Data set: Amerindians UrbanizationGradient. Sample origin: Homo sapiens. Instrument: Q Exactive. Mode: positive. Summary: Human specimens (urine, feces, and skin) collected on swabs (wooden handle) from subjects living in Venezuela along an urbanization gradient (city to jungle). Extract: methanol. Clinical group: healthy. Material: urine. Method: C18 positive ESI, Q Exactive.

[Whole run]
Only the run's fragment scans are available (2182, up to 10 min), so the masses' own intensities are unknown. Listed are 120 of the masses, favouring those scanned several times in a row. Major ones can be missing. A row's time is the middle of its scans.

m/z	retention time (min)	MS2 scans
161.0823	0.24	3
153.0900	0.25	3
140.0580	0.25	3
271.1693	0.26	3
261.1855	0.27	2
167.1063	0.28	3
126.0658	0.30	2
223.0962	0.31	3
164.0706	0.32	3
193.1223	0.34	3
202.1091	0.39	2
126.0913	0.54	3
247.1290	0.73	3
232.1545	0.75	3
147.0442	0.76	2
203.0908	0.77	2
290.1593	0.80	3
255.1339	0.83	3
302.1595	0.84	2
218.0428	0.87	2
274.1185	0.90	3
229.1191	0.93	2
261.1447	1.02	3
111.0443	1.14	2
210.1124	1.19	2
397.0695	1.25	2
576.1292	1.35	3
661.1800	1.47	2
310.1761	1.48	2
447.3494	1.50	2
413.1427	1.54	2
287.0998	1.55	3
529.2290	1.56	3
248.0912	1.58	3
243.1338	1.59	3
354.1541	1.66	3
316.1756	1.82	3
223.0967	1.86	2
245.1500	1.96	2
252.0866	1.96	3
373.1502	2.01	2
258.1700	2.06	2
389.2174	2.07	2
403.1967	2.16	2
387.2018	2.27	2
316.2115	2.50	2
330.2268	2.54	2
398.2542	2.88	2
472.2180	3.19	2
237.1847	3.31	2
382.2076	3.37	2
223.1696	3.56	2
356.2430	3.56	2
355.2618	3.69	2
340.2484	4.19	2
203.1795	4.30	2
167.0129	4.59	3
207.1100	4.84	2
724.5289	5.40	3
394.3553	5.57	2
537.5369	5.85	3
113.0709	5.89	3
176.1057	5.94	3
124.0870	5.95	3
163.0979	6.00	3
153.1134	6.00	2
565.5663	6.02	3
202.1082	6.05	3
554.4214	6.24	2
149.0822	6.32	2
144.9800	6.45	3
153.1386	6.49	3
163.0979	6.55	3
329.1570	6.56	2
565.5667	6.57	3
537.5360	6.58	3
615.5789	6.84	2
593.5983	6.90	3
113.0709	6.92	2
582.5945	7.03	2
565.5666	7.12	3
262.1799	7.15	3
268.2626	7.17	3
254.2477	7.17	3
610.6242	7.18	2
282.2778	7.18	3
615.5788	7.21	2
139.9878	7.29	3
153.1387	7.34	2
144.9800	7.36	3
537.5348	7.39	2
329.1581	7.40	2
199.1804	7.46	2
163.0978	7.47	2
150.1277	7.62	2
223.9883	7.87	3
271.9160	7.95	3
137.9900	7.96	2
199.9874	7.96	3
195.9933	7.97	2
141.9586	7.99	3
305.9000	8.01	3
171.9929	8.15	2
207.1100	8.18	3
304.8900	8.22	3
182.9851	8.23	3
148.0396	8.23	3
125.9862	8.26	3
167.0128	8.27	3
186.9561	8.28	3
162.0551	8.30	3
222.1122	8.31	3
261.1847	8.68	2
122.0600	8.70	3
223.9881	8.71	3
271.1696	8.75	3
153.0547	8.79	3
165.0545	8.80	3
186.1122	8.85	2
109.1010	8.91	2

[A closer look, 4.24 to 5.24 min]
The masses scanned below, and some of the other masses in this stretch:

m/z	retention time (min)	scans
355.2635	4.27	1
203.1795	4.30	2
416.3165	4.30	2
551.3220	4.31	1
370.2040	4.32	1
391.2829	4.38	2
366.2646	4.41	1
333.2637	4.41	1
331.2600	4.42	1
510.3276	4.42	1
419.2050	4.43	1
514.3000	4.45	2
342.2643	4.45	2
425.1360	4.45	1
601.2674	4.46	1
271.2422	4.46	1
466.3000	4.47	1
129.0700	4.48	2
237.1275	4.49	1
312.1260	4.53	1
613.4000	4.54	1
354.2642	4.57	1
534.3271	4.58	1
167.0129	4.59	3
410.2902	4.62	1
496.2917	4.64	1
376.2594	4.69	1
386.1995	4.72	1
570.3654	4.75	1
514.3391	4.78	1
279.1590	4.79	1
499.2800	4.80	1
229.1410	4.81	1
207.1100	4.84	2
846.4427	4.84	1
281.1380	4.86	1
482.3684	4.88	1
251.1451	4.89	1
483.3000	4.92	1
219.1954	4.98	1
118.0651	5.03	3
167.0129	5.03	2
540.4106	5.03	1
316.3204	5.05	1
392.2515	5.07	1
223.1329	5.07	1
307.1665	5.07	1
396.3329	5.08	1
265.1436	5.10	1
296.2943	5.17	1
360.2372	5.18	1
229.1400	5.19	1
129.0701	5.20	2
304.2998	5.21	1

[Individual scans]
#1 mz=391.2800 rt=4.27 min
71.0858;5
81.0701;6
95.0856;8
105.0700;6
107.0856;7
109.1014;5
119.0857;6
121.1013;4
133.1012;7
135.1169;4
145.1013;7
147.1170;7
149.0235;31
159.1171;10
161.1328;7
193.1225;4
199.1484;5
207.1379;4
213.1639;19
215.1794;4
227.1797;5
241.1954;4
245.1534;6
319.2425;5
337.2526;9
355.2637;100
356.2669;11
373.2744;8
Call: Small ions: 161.1328 C12H17+, 159.1171 C12H15+, 147.1170 C11H15+, 145.1013 C11H13+, 133.1012 C10H13+, 119.0857 C9H11+, 109.1014 C8H13+, 107.0856 C8H11+, 105.0700 C8H9+, 95.0856 C7H11+, 81.0701 C6H9+. No formula scored well. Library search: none.

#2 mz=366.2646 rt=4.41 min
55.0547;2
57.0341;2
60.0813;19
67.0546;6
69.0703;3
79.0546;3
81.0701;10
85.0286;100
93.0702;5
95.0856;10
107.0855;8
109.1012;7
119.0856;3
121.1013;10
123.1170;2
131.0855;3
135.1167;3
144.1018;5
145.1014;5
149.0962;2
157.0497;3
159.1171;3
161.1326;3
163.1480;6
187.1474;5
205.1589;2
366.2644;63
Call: The ion is C21H36NO4+.
Assigned peaks: 366.2644: C21H36NO4+ (precursor); 187.1474: C14H19+; 163.1480: C12H19+; 145.1014: C11H13+; 144.1018: C7H14NO2+; 121.1013: C9H13+; 109.1012: C8H13+; 107.0855: C8H11+; 95.0856: C7H11+; 93.0702: C7H9+; 85.0286: C4H5O2+; 81.0701: C6H9+; 67.0546: C5H7+; 60.0813: C3H10N+

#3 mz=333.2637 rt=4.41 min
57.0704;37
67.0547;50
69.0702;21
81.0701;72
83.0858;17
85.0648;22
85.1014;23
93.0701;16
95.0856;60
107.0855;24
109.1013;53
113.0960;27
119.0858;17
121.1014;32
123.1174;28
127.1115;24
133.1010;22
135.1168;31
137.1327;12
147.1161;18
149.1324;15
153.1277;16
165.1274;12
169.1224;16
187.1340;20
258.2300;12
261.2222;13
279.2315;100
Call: Likely formula C18H36O5 ([M+H]+, ion C18H37O5+). Class: Fatty Acyls.
Structure candidates for C18H36O5 [M+H]+, most likely first: CCCCCC(O)C(O)CC(O)CCCCCCCCC(=O)O (in silico), p=0.05; 9,10,13-trihydroxystearic acid, CCCCCC(O)CCC(O)C(O)CCCCCCCC(=O)O, p=0.04; 9,12,13-trihydroxyoctadecanoic acid, CCCCCC(O)C(O)CCC(O)CCCCCCCC(=O)O (in silico), p=0.03; not listed, p=0.88
Assigned peaks: 279.2315: C18H31O2+; 261.2222: C18H29O+; 187.1340: C10H19O3+; 169.1224: C10H17O2+; 165.1274: C11H17O+; 153.1277: C10H17O+; 149.1324: C11H17+; 147.1161: C11H15+; 137.1327: C10H17+; 135.1168: C10H15+; 133.1010: C10H13+; 127.1115: C8H15O+; 123.1174: C9H15+; 121.1014: C9H13+; 119.0858: C9H11+; 113.0960: C7H13O+; 109.1013: C8H13+; 107.0855: C8H11+; 95.0856: C7H11+; 93.0701: C7H9+; 85.1014: C6H13+; 85.0648: C5H9O+; 83.0858: C6H11+; 81.0701: C6H9+; 69.0702: C5H9+; 67.0547: C5H7+; 57.0704: C4H9+

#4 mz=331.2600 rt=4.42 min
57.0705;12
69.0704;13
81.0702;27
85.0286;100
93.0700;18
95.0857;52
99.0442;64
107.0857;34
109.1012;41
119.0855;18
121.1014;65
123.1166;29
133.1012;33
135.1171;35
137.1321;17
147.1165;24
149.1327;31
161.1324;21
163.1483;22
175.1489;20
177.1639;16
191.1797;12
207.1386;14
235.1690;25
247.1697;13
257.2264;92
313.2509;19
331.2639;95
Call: Losses from the precursor: H2O to 313.2509. Small ions: 163.1483 C12H19+, 149.1327 C11H17+, 137.1321 C10H17+, 135.1171 C10H15+, 123.1166 C9H15+, 121.1014 C9H13+, 119.0855 C9H11+, 109.1012 C8H13+, 107.0857 C8H11+, 95.0857 C7H11+, 93.0700 C7H9+, 85.0286 C4H5O2+, 81.0702 C6H9+, 69.0704 C5H9+, 57.0705 C4H9+. No formula scored well. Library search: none.

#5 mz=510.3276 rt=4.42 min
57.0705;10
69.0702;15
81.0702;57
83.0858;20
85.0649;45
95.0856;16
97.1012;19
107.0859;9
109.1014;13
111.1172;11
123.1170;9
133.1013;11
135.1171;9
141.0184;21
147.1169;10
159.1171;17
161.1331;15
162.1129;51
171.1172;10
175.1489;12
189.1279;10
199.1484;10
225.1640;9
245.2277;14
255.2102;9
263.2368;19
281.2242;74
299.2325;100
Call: The ion is C24H48NO10+. This scan alone may not settle the call.
Assigned peaks: 263.2368: C18H31O+; 255.2102: C19H27+; 245.2277: C18H29+; 225.1640: C17H21+; 199.1484: C15H19+; 189.1279: C13H17O+; 175.1489: C13H19+; 171.1172: C13H15+; 162.1129: C7H16NO3+; 161.1331: C12H17+; 159.1171: C12H15+; 147.1169: C11H15+; 141.0184: C6H5O4+; 135.1171: C10H15+; 133.1013: C10H13+; 123.1170: C9H15+; 111.1172: C8H15+; 109.1014: C8H13+; 107.0859: C8H11+; 97.1012: C7H13+; 95.0856: C7H11+; 85.0649: C5H9O+; 83.0858: C6H11+; 81.0702: C6H9+; 69.0702: C5H9+; 57.0705: C4H9+

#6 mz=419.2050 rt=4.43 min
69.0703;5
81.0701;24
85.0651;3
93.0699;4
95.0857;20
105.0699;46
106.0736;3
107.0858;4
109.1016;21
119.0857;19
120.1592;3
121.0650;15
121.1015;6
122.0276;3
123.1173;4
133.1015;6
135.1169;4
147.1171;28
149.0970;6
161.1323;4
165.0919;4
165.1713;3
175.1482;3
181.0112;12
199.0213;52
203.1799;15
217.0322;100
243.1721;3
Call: Likely formula C21H32O7 ([M+Na]+, ion C21H32NaO7+).
Assigned peaks: 217.0322: C6H10NaO7+; 203.1799: C15H23+; 199.0213: C6H8NaO6+; 181.0112: C6H6NaO5+; 161.1323: C12H17+; 149.0970: C10H13O+; 147.1171: C11H15+; 135.1169: C10H15+; 133.1015: C10H13+; 123.1173: C9H15+; 121.1015: C9H13+; 121.0650: C8H9O+; 119.0857: C9H11+; 109.1016: C8H13+; 107.0858: C8H11+; 105.0699: C8H9+; 95.0857: C7H11+; 81.0701: C6H9+; 69.0703: C5H9+

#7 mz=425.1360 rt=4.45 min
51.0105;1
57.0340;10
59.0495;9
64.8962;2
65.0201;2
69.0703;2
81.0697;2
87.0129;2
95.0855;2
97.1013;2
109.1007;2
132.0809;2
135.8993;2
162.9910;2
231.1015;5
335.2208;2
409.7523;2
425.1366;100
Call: Likely formula C22H26O6 ([M+K]+, ion C22H26KO6+). This ion alone may not settle the call.
Assigned peaks: 425.1366: C22H26KO6+ (precursor); 231.1015: C14H15O3+; 109.1007: C8H13+; 97.1013: C7H13+; 95.0855: C7H11+; 81.0697: C6H9+; 69.0703: C5H9+; 59.0495: C3H7O+; 57.0340: C3H5O+

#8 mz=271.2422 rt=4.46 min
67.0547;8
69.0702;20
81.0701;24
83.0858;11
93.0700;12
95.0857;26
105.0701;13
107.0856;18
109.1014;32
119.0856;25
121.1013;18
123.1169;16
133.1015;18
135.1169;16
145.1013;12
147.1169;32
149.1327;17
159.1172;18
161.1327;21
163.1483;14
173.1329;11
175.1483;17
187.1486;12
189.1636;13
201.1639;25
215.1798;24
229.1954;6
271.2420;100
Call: The ion is C20H31+.
Assigned peaks: 271.2420: C20H31+ (precursor); 229.1954: C17H25+; 215.1798: C16H23+; 201.1639: C15H21+; 189.1636: C14H21+; 187.1486: C14H19+; 175.1483: C13H19+; 173.1329: C13H17+; 163.1483: C12H19+; 161.1327: C12H17+; 159.1172: C12H15+; 149.1327: C11H17+; 147.1169: C11H15+; 145.1013: C11H13+; 135.1169: C10H15+; 133.1015: C10H13+; 123.1169: C9H15+; 121.1013: C9H13+; 119.0856: C9H11+; 109.1014: C8H13+; 107.0856: C8H11+; 105.0701: C8H9+; 95.0857: C7H11+; 93.0700: C7H9+; 83.0858: C6H11+; 81.0701: C6H9+; 69.0702: C5H9+; 67.0547: C5H7+

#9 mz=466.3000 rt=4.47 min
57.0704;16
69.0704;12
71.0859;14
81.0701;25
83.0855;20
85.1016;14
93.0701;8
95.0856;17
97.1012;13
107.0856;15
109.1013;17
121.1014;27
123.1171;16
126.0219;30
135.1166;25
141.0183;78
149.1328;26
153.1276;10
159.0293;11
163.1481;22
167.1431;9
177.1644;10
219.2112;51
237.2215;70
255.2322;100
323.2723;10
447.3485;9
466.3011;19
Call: Likely formula C22H40O9 ([M+NH4]+, ion C22H44NO9+).
Assigned peaks: 466.3011: C22H44NO9+ (precursor); 255.2322: C16H31O2+; 237.2215: C16H29O+; 219.2112: C16H27+; 177.1644: C13H21+; 167.1431: C11H19O+; 163.1481: C12H19+; 159.0293: C6H7O5+; 153.1276: C10H17O+; 149.1328: C11H17+; 141.0183: C6H5O4+; 135.1166: C10H15+; 123.1171: C9H15+; 121.1014: C9H13+; 109.1013: C8H13+; 107.0856: C8H11+; 97.1012: C7H13+; 95.0856: C7H11+; 93.0701: C7H9+; 85.1016: C6H13+; 83.0855: C6H11+; 81.0701: C6H9+; 71.0859: C5H11+; 69.0704: C5H9+; 57.0704: C4H9+

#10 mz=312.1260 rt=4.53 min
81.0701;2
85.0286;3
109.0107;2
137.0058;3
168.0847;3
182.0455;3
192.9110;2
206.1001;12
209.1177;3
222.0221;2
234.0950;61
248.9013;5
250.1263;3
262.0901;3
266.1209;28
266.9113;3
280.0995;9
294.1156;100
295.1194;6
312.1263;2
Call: Tentative composition C15H22NO4S+.
Assigned peaks: 312.1263: C15H22NO4S+ (precursor); 294.1156: C15H20NO3S+; 280.0995: C14H18NO3S+; 266.1209: C14H20NO2S+; 234.0950: C13H16NOS+; 206.1001: C12H16NS+

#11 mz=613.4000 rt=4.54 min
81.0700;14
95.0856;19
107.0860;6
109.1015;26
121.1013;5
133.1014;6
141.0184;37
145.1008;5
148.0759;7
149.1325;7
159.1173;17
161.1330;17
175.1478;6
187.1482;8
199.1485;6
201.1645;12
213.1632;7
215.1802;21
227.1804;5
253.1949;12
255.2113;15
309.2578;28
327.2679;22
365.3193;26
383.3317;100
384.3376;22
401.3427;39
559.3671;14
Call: Losses from the precursor: 3 H2O to 559.3671. Small ions: 161.1330 C12H17+, 159.1173 C12H15+, 149.1325 C11H17+, 145.1008 C11H13+, 133.1014 C10H13+, 121.1013 C9H13+, 109.1015 C8H13+, 107.0860 C8H11+, 95.0856 C7H11+, 81.0700 C6H9+. Candidate ion formulas, none certain: C39H53N2O4+ 0.08. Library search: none.

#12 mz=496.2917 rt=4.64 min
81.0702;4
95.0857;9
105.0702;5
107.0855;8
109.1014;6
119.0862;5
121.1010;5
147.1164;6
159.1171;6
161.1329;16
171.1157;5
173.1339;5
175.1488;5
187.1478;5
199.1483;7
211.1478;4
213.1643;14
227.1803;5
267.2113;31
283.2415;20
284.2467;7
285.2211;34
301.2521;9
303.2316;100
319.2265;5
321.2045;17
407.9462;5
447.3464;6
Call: Likely formula C26H38O8 ([M+NH4]+, ion C26H42NO8+).
Assigned peaks: 321.2045: C19H29O4+; 319.2265: C20H31O3+; 303.2316: C20H31O2+; 301.2521: C21H33O+; 285.2211: C20H29O+; 283.2415: C21H31+; 267.2113: C20H27+; 227.1803: C17H23+; 213.1643: C16H21+; 211.1478: C16H19+; 199.1483: C15H19+; 187.1478: C14H19+; 175.1488: C13H19+; 161.1329: C12H17+; 159.1171: C12H15+; 147.1164: C11H15+; 121.1010: C9H13+; 119.0862: C9H11+; 109.1014: C8H13+; 107.0855: C8H11+; 105.0702: C8H9+; 95.0857: C7H11+; 81.0702: C6H9+

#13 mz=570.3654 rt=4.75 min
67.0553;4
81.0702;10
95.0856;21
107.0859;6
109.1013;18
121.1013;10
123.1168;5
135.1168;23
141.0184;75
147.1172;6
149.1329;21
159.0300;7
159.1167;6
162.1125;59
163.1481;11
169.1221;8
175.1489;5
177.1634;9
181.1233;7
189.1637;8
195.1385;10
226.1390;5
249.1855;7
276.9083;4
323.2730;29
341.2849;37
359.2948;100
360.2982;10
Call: Small ions: 163.1481 C12H19+, 159.1167 C12H15+, 149.1329 C11H17+, 147.1172 C11H15+, 135.1168 C10H15+, 123.1168 C9H15+, 121.1013 C9H13+, 109.1013 C8H13+, 107.0859 C8H11+, 95.0856 C7H11+, 81.0702 C6H9+. No formula scored well. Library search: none.

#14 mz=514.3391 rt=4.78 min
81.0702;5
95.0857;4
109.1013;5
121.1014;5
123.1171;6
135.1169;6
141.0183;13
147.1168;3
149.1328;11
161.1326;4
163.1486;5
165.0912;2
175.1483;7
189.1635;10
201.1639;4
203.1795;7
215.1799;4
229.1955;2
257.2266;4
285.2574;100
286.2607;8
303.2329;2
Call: Tentatively Pregnanediol glucuronide, CC(O)C1CCC2C3CCC4CC(OC5OC(C(=O)O)C(O)C(O)C5O)CCC4(C)C3CCC12C or a related isomer (C27H44O8, [M+NH4]+).
Assigned peaks: 285.2574: C21H33+; 257.2266: C19H29+; 215.1799: C16H23+; 203.1795: C15H23+; 189.1635: C14H21+; 175.1483: C13H19+; 163.1486: C12H19+; 149.1328: C11H17+; 141.0183: C6H5O4+; 135.1169: C10H15+; 123.1171: C9H15+; 121.1014: C9H13+; 109.1013: C8H13+; 95.0857: C7H11+; 81.0702: C6H9+

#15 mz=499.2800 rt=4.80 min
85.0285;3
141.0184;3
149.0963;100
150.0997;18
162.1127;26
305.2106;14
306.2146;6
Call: Candidate ion formulas, none certain: C28H39N2O6+ 0.41. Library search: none.

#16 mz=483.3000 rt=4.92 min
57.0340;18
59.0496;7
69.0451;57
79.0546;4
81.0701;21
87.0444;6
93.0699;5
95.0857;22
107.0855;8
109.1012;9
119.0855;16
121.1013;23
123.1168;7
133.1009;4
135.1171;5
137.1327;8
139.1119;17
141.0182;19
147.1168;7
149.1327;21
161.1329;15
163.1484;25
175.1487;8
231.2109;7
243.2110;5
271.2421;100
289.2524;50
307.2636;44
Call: Small ions: 163.1484 C12H19+, 161.1329 C12H17+, 149.1327 C11H17+, 147.1168 C11H15+, 137.1327 C10H17+, 135.1171 C10H15+, 123.1168 C9H15+, 121.1013 C9H13+, 119.0855 C9H11+, 109.1012 C8H13+, 107.0855 C8H11+, 95.0857 C7H11+, 87.0444 C4H7O2+, 81.0701 C6H9+, 69.0451 C3H5N2+, 59.0496 C3H7O+, 57.0340 C3H5O+. Candidate ion formulas, none certain: C32H39N2O2+ 0.13. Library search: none.

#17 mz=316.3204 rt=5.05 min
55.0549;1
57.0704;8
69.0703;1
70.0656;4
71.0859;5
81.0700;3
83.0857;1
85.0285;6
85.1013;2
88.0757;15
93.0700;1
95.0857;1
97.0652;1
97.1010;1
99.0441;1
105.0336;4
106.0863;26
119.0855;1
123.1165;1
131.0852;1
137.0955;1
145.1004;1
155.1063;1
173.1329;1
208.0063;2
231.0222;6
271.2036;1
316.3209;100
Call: The ion is C19H42NO2+. This scan alone may not settle the call.
Assigned peaks: 316.3209: C19H42NO2+ (precursor); 97.1010: C7H13+; 95.0857: C7H11+; 93.0700: C7H9+; 85.1013: C6H13+; 83.0857: C6H11+; 81.0700: C6H9+; 71.0859: C5H11+; 57.0704: C4H9+

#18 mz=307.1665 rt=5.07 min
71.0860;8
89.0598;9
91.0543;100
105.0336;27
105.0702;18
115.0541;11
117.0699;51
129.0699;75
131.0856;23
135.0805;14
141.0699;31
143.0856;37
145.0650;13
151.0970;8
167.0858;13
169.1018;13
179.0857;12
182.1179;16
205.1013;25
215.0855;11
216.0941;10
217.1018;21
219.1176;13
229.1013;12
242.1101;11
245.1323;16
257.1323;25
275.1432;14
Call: Tentative composition C19H24NaO2+. This ion alone may not settle the call.
Assigned peaks: 219.1176: C17H15+; 205.1013: C16H13+; 179.0857: C14H11+; 169.1018: C13H13+; 167.0858: C13H11+; 145.0650: C10H9O+; 143.0856: C11H11+; 141.0699: C11H9+; 135.0805: C9H11O+; 131.0856: C10H11+; 129.0699: C10H9+; 117.0699: C9H9+; 115.0541: C9H7+; 105.0702: C8H9+; 105.0336: C7H5O+; 91.0543: C7H7+; 71.0860: C5H11+

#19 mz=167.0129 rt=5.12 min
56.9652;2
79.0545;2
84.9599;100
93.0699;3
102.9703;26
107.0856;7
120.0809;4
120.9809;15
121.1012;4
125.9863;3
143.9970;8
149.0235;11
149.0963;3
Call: Likely inorganic or metal-containing ion.

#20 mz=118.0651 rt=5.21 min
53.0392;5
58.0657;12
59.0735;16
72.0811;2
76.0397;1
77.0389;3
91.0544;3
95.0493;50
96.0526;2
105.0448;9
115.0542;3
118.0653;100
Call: The ion is C8H8N+.

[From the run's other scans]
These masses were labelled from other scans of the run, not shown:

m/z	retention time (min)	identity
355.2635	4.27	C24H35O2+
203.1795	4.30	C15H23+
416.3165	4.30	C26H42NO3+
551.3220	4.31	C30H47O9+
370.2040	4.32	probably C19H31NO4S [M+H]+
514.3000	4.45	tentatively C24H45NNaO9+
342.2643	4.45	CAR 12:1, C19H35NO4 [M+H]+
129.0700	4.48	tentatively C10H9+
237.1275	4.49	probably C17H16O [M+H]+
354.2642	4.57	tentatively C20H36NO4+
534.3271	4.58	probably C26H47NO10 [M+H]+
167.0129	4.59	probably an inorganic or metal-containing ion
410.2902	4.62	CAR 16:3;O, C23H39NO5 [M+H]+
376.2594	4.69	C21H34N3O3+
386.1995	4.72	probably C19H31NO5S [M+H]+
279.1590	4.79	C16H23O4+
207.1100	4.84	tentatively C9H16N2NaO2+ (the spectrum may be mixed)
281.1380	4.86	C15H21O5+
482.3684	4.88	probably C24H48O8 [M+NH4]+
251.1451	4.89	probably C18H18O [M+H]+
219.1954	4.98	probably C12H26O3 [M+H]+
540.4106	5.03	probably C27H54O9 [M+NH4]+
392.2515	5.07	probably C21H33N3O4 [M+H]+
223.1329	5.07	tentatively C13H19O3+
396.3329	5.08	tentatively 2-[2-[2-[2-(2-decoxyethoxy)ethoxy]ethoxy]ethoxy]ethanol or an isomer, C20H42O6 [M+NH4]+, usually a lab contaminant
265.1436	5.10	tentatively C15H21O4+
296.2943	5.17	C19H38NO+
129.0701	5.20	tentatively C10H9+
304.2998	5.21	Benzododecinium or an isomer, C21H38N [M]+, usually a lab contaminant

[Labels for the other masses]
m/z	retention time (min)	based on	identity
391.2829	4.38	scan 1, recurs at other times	unknown (perhaps background, or a peak's tail)
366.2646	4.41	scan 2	C21H36NO4+
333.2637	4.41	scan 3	probably C18H36O5 [M+H]+
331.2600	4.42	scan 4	unknown
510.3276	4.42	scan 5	probably C24H48NO10+
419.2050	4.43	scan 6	probably C21H32O7 [M+Na]+
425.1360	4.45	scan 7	probably C22H26O6 [M+K]+
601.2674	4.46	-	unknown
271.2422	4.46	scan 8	C20H31+
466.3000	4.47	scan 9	probably C22H40O9 [M+NH4]+
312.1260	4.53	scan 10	tentatively C15H22NO4S+
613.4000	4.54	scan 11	unknown
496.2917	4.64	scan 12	probably C26H38O8 [M+NH4]+
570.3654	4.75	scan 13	unknown
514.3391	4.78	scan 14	tentatively Pregnanediol glucuronide or an isomer, C27H44O8 [M+NH4]+
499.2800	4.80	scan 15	unknown
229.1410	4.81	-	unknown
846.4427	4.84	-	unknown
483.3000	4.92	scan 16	unknown
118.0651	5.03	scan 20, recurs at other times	probably C8H8N+ (perhaps background, or a peak's tail)
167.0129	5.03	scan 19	probably an inorganic or metal-containing ion
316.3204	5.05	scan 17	probably C19H42NO2+
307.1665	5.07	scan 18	tentatively C19H24NaO2+
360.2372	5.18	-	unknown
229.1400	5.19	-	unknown